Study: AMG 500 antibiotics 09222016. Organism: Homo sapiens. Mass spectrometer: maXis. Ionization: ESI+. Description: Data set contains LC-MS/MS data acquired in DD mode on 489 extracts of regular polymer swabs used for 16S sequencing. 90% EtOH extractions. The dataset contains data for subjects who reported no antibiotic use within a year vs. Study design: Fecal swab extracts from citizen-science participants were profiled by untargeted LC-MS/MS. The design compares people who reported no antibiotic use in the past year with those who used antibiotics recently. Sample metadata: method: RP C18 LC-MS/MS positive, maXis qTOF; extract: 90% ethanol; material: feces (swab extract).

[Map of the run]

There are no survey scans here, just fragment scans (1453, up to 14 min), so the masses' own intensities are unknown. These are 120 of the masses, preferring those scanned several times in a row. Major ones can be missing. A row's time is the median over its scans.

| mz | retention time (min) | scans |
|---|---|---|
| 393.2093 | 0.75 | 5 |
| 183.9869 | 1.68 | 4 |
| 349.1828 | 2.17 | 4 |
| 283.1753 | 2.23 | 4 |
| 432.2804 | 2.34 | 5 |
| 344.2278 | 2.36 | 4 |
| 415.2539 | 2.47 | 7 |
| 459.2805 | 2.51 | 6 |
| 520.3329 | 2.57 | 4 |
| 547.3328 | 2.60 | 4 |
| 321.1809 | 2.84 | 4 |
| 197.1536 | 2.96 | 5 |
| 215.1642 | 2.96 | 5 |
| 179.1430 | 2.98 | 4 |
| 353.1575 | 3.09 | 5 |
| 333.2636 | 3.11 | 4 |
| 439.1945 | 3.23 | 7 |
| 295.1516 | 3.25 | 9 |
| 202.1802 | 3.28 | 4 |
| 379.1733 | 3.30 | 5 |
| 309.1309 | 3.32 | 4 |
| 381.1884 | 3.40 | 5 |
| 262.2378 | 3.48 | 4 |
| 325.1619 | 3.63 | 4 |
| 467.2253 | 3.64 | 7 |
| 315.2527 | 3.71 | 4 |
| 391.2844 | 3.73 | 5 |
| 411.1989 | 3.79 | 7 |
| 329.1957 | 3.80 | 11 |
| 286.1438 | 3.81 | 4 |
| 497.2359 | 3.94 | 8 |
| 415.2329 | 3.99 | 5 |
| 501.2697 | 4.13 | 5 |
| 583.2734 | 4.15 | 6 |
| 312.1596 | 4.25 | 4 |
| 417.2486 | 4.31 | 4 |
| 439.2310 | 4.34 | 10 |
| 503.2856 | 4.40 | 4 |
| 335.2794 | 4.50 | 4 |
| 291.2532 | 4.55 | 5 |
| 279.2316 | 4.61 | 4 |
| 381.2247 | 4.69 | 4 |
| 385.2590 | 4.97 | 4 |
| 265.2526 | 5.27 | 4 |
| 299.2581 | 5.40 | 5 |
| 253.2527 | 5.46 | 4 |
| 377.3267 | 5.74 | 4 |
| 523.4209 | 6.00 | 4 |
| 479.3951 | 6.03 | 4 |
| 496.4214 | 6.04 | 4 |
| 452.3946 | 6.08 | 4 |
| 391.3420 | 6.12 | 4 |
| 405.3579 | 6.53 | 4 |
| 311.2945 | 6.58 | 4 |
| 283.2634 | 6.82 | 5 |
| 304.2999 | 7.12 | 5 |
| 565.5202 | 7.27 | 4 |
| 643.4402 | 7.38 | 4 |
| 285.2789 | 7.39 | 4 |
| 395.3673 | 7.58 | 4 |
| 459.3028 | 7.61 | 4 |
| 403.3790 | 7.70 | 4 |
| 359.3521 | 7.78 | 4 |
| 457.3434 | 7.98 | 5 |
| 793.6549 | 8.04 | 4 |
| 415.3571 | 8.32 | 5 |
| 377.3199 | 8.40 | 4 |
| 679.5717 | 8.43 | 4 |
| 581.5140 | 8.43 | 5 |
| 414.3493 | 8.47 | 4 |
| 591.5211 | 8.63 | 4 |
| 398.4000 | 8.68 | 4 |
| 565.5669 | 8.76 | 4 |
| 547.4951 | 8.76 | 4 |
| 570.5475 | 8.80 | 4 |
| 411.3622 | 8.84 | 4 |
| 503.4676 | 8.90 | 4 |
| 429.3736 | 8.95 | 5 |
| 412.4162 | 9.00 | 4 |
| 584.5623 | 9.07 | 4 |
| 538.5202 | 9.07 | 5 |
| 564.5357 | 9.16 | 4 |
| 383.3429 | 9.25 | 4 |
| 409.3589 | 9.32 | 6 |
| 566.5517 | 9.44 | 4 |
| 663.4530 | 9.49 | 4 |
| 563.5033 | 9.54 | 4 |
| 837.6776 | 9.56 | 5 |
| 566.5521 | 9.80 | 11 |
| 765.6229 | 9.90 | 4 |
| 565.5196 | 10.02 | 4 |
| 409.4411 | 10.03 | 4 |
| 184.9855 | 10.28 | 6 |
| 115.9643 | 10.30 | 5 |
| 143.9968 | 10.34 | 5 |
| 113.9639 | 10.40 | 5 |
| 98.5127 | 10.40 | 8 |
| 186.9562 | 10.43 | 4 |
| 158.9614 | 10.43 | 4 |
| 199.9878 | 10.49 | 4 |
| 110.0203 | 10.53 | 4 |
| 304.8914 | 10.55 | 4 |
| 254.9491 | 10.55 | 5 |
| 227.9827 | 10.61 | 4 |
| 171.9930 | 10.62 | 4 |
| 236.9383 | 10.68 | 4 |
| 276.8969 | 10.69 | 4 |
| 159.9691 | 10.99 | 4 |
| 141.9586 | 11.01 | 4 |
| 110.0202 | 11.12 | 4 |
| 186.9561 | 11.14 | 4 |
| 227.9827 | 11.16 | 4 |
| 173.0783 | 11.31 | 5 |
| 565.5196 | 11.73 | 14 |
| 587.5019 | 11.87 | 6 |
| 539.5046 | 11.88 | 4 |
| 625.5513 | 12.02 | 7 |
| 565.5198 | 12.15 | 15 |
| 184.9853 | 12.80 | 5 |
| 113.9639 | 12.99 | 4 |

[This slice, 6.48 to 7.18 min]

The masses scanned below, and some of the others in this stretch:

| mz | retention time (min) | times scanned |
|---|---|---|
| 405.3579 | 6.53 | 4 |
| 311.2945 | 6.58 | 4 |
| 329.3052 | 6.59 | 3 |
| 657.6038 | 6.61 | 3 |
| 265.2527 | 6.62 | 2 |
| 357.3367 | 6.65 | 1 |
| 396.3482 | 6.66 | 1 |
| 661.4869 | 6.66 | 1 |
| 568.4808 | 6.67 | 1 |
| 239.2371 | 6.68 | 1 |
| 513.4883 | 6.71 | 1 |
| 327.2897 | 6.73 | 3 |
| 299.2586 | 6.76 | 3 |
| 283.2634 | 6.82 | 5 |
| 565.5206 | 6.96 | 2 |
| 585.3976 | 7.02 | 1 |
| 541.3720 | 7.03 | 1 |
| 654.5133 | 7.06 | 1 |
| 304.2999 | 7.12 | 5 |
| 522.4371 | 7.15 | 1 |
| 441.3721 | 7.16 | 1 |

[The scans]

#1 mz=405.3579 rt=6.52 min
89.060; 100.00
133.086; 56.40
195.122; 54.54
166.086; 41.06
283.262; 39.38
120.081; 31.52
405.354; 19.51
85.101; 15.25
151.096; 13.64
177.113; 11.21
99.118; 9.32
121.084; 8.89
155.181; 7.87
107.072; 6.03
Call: By mass alone: 133.086 C6H13O3+, 120.081 C8H10N+, 89.060 C4H9O2+, 85.101 C6H13+.

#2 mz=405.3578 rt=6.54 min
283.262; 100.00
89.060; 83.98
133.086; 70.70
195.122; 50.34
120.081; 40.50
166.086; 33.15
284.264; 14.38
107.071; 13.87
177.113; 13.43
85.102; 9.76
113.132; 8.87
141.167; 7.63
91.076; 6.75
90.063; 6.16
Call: By mass alone: 133.086 C6H13O3+, 120.081 C8H10N+, 113.132 C8H17+, 91.076 C4H11O2+, 89.060 C4H9O2+.

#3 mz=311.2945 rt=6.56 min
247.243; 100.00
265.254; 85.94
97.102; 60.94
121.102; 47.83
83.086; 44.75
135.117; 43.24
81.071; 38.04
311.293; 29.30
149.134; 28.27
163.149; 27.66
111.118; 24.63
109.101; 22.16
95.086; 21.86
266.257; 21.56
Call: Ion C20H39O2+, likely [M+H]+ of C20H38O2; structure open. Likely class: Fatty Acyls.
Assigned peaks:
- m/z 311.293 C20H39O2+ (precursor)
- m/z 265.254 C18H33O+
- m/z 247.243 C18H31+
- m/z 163.149 C12H19+
- m/z 135.117 C10H15+
- m/z 121.102 C9H13+
- m/z 109.101 C8H13+
- m/z 97.102 C7H13+
- m/z 95.086 C7H11+
- m/z 83.086 C6H11+

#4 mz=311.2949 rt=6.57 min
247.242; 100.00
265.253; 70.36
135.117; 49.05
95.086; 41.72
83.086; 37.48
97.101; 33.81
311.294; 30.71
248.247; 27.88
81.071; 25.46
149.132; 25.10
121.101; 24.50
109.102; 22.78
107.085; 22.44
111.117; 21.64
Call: Ion C20H39O2+, likely [M+H]+ of C20H38O2; structure open. Likely class: Fatty Acyls.
Assigned peaks:
- m/z 311.294 C20H39O2+ (precursor)
- m/z 265.253 C18H33O+
- m/z 247.242 C18H31+
- m/z 149.132 C11H17+
- m/z 135.117 C10H15+
- m/z 121.101 C9H13+
- m/z 111.117 C8H15+
- m/z 109.102 C8H13+
- m/z 107.085 C8H11+
- m/z 97.101 C7H13+
- m/z 95.086 C7H11+
- m/z 83.086 C6H11+

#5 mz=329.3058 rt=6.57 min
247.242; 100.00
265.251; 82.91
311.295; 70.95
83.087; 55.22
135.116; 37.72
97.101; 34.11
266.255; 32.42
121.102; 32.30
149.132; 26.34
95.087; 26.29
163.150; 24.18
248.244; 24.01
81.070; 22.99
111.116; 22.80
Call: Ion C20H41O3+, likely [M+H]+ of C20H40O3; structure open. Likely class: Fatty Acyls.
Assigned peaks:
- m/z 311.295 C20H39O2+
- m/z 247.242 C18H31+
- m/z 149.132 C11H17+
- m/z 121.102 C9H13+
- m/z 111.116 C8H15+
- m/z 97.101 C7H13+
- m/z 95.087 C7H11+
- m/z 81.070 C6H9+
Structure candidates for C20H40O3 [M+H]+, most likely first:
- ethyl 12-hydroxyoctadecanoate, CCCCCCC(O)CCCCCCCCCCC(=O)OCC (0.09)
- ethyl 10-hydroxyoctadecanoate, CCCCCCCCC(O)CCCCCCCCC(=O)OCC (0.07)
- ethyl 9-hydroxyoctadecanoate, CCCCCCCCCC(O)CCCCCCCC(=O)OCC (0.06)
- not listed (0.78)

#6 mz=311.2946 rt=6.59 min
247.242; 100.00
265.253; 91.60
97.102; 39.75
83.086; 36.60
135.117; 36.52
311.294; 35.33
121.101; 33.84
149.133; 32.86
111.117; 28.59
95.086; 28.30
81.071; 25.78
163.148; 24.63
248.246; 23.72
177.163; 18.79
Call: Elutes with scan 5, and together they fit one molecule, C20H40O3, as [M+H]+ there and [M+H-H2O]+ here. Without that clue: FA 18:1 ethyl ester, C20H38O2, [M+H]+ (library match). Double-bond position and branching are not determined. Belongs to fatty acid ester.
Assigned peaks:
- m/z 311.294 C20H39O2+ (precursor)
- m/z 265.253 C18H33O+
- m/z 247.242 C18H31+
- m/z 163.148 C12H19+
- m/z 149.133 C11H17+
- m/z 135.117 C10H15+
- m/z 121.101 C9H13+
- m/z 111.117 C8H15+
- m/z 97.102 C7H13+
- m/z 95.086 C7H11+
- m/z 83.086 C6H11+
- m/z 81.071 C6H9+

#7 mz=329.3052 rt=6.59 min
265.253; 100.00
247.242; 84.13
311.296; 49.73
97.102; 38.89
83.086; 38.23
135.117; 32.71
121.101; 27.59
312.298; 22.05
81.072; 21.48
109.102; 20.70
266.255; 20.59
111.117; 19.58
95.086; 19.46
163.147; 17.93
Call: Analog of MG 18:1; mass difference -27.9949, -CO. So [M+H]+ of C20H40O3. The scaffold is a hypothesis.
Assigned peaks:
- m/z 311.296 C20H39O2+
- m/z 265.253 C18H33O+
- m/z 247.242 C18H31+
- m/z 135.117 C10H15+
- m/z 121.101 C9H13+
- m/z 111.117 C8H15+
- m/z 109.102 C8H13+
- m/z 97.102 C7H13+
- m/z 95.086 C7H11+
- m/z 83.086 C6H11+

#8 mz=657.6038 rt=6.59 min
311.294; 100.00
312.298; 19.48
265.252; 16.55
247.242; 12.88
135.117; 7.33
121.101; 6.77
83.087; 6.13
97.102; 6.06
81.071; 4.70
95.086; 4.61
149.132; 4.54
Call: Composition C40H81O6+; not identified further. Likely class: Fatty Acyls.
Assigned peaks:
- m/z 311.294 C20H39O2+
- m/z 265.252 C18H33O+
- m/z 247.242 C18H31+
- m/z 149.132 C11H17+
- m/z 135.117 C10H15+
- m/z 121.101 C9H13+
- m/z 97.102 C7H13+
- m/z 95.086 C7H11+
- m/z 81.071 C6H9+

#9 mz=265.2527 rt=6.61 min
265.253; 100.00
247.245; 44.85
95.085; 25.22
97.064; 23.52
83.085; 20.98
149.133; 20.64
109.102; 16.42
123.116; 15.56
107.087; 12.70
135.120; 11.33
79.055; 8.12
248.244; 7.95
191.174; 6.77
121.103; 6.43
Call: Composition C18H33O+; not identified further.

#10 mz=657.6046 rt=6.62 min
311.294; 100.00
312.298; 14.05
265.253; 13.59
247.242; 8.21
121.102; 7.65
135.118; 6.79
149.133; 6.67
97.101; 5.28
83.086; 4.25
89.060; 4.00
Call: Composition C40H81O6+; not identified further. Likely class: Fatty Acyls.
Assigned peaks:
- m/z 311.294 C20H39O2+
- m/z 265.253 C18H33O+
- m/z 247.242 C18H31+
- m/z 149.133 C11H17+
- m/z 135.118 C10H15+
- m/z 121.102 C9H13+
- m/z 97.101 C7H13+
- m/z 83.086 C6H11+

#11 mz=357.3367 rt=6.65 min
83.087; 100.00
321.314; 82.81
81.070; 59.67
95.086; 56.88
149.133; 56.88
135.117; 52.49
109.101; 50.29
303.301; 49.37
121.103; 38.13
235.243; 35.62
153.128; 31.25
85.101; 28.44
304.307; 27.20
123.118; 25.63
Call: Best ion formula, uncertain: C22H45O3+.

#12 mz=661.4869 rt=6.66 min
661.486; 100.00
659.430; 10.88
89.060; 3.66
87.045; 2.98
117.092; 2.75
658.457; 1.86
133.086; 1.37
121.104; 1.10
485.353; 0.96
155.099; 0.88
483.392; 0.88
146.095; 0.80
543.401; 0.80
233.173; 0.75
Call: By mass alone: 89.060 C4H9O2+.

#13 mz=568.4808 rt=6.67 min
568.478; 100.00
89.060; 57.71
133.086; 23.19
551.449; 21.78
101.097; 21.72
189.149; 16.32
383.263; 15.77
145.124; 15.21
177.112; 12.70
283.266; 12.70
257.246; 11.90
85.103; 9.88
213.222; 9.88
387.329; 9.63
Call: Best ion formula, uncertain: C30H66NO8+. The call may need more than this one scan.
Assigned peaks:
- m/z 568.478 C30H66NO8+ (precursor)
- m/z 383.263 C18H39O8+
- m/z 213.222 C14H29O+
- m/z 189.149 C10H21O3+
- m/z 101.097 C6H13O+
Structure candidates for C30H62O8 [M+NH4]+, most likely first:
- CCCCCCCCCCCCCCCCOCCOCCOCCOCCOCCOCCOCCO (0.26)
- not listed (0.74)

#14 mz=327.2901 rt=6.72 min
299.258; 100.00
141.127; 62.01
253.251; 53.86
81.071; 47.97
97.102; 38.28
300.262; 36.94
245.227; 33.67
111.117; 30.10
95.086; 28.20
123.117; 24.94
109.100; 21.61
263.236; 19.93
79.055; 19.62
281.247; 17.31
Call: Ion C20H39O3+, likely [M+H]+ of C20H38O3; structure open.
Assigned peaks:
- m/z 299.258 C18H35O3+
- m/z 281.247 C18H33O2+
- m/z 245.227 C18H29+
- m/z 141.127 C9H17O+
- m/z 123.117 C9H15+
- m/z 111.117 C8H15+
- m/z 95.086 C7H11+
- m/z 81.071 C6H9+
- m/z 79.055 C6H7+
Structure candidates for C20H38O3 [M+H]+, most likely first:
- ethyl 10-oxooctadecanoate, CCCCCCCCC(=O)CCCCCCCCC(=O)OCC (0.25)
- not listed (0.75)

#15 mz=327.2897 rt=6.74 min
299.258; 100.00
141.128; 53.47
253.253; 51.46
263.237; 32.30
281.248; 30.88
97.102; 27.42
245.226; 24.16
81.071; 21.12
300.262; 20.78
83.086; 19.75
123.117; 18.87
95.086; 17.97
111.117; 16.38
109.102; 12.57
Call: Ion C20H39O3+, likely [M+H]+ of C20H38O3; structure open. Likely class: Fatty Acyls.
Assigned peaks:
- m/z 299.258 C18H35O3+
- m/z 281.248 C18H33O2+
- m/z 263.237 C18H31O+
- m/z 253.253 C17H33O+
- m/z 245.226 C18H29+
- m/z 141.128 C9H17O+
- m/z 123.117 C9H15+
- m/z 111.117 C8H15+
- m/z 109.102 C8H13+
- m/z 97.102 C7H13+
- m/z 95.086 C7H11+
- m/z 83.086 C6H11+
- m/z 81.071 C6H9+
Structure candidates for C20H38O3 [M+H]+, most likely first:
- ethyl 10-oxooctadecanoate, CCCCCCCCC(=O)CCCCCCCCC(=O)OCC (0.25)
- not listed (0.75)

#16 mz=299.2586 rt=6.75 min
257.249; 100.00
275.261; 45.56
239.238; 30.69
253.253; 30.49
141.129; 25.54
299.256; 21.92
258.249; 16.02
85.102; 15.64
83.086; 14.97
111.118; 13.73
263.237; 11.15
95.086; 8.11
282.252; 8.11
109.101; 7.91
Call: Ion C18H35O3+, likely [M+H]+ of C18H34O3; structure open.
Assigned peaks:
- m/z 299.256 C18H35O3+ (precursor)
- m/z 263.237 C18H31O+
- m/z 257.249 C16H33O2+
- m/z 253.253 C17H33O+
- m/z 109.101 C8H13+
- m/z 95.086 C7H11+
- m/z 85.102 C6H13+
- m/z 83.086 C6H11+

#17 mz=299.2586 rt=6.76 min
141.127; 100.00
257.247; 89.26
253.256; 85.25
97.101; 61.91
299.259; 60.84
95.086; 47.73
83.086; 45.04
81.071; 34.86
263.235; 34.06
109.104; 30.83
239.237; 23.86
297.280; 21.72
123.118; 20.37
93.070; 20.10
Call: Composition C18H35O3+; not identified further.
Assigned peaks:
- m/z 299.259 C18H35O3+ (precursor)
- m/z 257.247 C16H33O2+
- m/z 239.237 C16H31O+
- m/z 141.127 C9H17O+
- m/z 97.101 C7H13+
- m/z 95.086 C7H11+
- m/z 93.070 C7H9+
- m/z 83.086 C6H11+

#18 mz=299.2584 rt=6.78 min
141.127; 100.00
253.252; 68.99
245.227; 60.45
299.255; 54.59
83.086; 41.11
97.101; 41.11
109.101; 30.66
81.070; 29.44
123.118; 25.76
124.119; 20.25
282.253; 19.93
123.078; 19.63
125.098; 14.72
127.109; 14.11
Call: Neutral losses: 3 H2O to 245.227. By mass alone: 141.127 C9H17O+, 109.101 C8H13+, 97.101 C7H13+, 83.086 C6H11+, 81.070 C6H9+.

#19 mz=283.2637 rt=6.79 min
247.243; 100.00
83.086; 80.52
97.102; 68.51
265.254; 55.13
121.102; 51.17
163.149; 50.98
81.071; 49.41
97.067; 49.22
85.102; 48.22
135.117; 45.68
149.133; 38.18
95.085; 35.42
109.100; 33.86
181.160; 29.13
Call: Composition C18H35O2+; not identified further.
Assigned peaks:
- m/z 265.254 C18H33O+
- m/z 247.243 C18H31+
- m/z 149.133 C11H17+
- m/z 135.117 C10H15+
- m/z 121.102 C9H13+
- m/z 95.085 C7H11+
- m/z 83.086 C6H11+
- m/z 81.071 C6H9+

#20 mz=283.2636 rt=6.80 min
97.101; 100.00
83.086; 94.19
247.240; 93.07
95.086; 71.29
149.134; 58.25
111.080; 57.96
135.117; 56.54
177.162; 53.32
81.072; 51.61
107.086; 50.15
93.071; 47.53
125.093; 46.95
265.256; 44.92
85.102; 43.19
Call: Composition C18H35O2+; not identified further. This scan alone may not settle the call.

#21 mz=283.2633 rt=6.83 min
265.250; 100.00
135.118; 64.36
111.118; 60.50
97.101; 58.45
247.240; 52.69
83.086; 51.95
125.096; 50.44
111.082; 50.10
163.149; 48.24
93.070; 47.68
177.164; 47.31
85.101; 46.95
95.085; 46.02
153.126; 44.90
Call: Composition C18H35O2+; not identified further. This scan alone may not settle the call.

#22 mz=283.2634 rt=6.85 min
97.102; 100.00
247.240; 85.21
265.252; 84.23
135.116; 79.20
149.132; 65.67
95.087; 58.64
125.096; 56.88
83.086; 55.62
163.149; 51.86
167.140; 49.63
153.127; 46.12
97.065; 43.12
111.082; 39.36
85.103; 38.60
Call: Composition C18H35O2+; not identified further. This scan alone may not settle the call.

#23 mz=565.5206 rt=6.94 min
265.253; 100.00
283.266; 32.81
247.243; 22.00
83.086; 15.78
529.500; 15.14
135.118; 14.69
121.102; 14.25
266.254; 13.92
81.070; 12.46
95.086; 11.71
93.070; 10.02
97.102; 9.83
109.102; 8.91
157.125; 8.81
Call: Composition C36H69O4+; not identified further. Likely class: Fatty Acyls.
Assigned peaks:
- m/z 529.500 C36H65O2+
- m/z 265.253 C18H33O+
- m/z 247.243 C18H31+
- m/z 135.118 C10H15+
- m/z 121.102 C9H13+
- m/z 109.102 C8H13+
- m/z 97.102 C7H13+
- m/z 95.086 C7H11+
- m/z 93.070 C7H9+
- m/z 83.086 C6H11+
- m/z 81.070 C6H9+

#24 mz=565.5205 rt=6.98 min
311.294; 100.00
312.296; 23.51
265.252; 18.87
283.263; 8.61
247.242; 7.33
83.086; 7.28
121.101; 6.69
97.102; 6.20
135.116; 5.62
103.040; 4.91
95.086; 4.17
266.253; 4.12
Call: Composition C36H69O4+; not identified further.
Assigned peaks:
- m/z 311.294 C20H39O2+
- m/z 283.263 C18H35O2+
- m/z 265.252 C18H33O+
- m/z 247.242 C18H31+
- m/z 135.116 C10H15+
- m/z 121.101 C9H13+
- m/z 103.040 C4H7O3+
- m/z 97.102 C7H13+
- m/z 95.086 C7H11+
- m/z 83.086 C6H11+

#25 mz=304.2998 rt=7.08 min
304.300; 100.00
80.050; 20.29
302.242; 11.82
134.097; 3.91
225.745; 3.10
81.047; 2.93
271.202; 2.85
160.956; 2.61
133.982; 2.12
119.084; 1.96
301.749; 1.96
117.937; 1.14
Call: Composition C21H38N+; not identified further.

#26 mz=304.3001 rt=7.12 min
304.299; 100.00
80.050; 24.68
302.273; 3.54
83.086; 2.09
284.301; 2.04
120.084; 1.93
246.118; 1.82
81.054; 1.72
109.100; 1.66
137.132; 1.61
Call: Composition C21H38N+; not identified further. Likely class: Pyridines and derivatives. This scan alone may not settle the call.
Assigned peaks:
- m/z 304.299 C21H38N+ (precursor)
- m/z 137.132 C10H17+
- m/z 83.086 C6H11+
- m/z 80.050 C5H6N+

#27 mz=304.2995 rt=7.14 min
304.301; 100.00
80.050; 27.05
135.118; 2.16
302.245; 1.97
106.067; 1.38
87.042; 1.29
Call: Composition C21H38N+; not identified further. Likely class: Pyridines and derivatives. This scan alone may not settle the call.
Assigned peaks:
- m/z 304.301 C21H38N+ (precursor)
- m/z 135.118 C10H15+
- m/z 80.050 C5H6N+

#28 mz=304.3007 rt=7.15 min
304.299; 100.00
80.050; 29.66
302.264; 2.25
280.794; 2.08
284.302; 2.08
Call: Composition C21H38N+; not identified further. Likely class: Pyridines and derivatives.
Assigned peaks:
- m/z 304.299 C21H38N+ (precursor)
- m/z 80.050 C5H6N+

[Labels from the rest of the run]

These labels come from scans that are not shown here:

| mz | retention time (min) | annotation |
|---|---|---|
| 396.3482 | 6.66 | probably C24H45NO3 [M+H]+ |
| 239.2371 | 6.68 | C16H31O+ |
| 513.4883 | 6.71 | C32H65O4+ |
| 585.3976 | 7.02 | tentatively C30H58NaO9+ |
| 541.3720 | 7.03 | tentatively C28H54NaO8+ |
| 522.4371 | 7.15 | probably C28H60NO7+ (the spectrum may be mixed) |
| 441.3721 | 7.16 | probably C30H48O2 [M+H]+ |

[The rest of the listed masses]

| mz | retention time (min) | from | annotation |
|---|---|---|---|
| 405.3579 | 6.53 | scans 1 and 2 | unlabelled |
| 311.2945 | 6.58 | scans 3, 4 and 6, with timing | putatively FA 18:1 ethyl ester, C20H38O2 [M+H]+, though it may just be [M+H-H2O]+ of the molecule that gives 329.3052 (C20H40O3) |
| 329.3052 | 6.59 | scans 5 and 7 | probably C20H40O3 [M+H]+ |
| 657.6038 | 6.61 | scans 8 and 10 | C40H81O6+ |
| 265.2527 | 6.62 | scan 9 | probably C18H33O+ |
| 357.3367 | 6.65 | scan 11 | tentatively C22H45O3+ |
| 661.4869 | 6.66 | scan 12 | unlabelled |
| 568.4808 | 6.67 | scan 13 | tentatively C30H66NO8+ |
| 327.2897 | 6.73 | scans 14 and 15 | probably C20H38O3 [M+H]+ |
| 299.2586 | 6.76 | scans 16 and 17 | probably C18H34O3 [M+H]+ |
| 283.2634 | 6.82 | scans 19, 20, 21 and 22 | C18H35O2+ |
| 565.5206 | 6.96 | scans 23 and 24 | C36H69O4+ |
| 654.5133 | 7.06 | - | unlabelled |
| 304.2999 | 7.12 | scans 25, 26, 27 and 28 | probably C21H38N+ |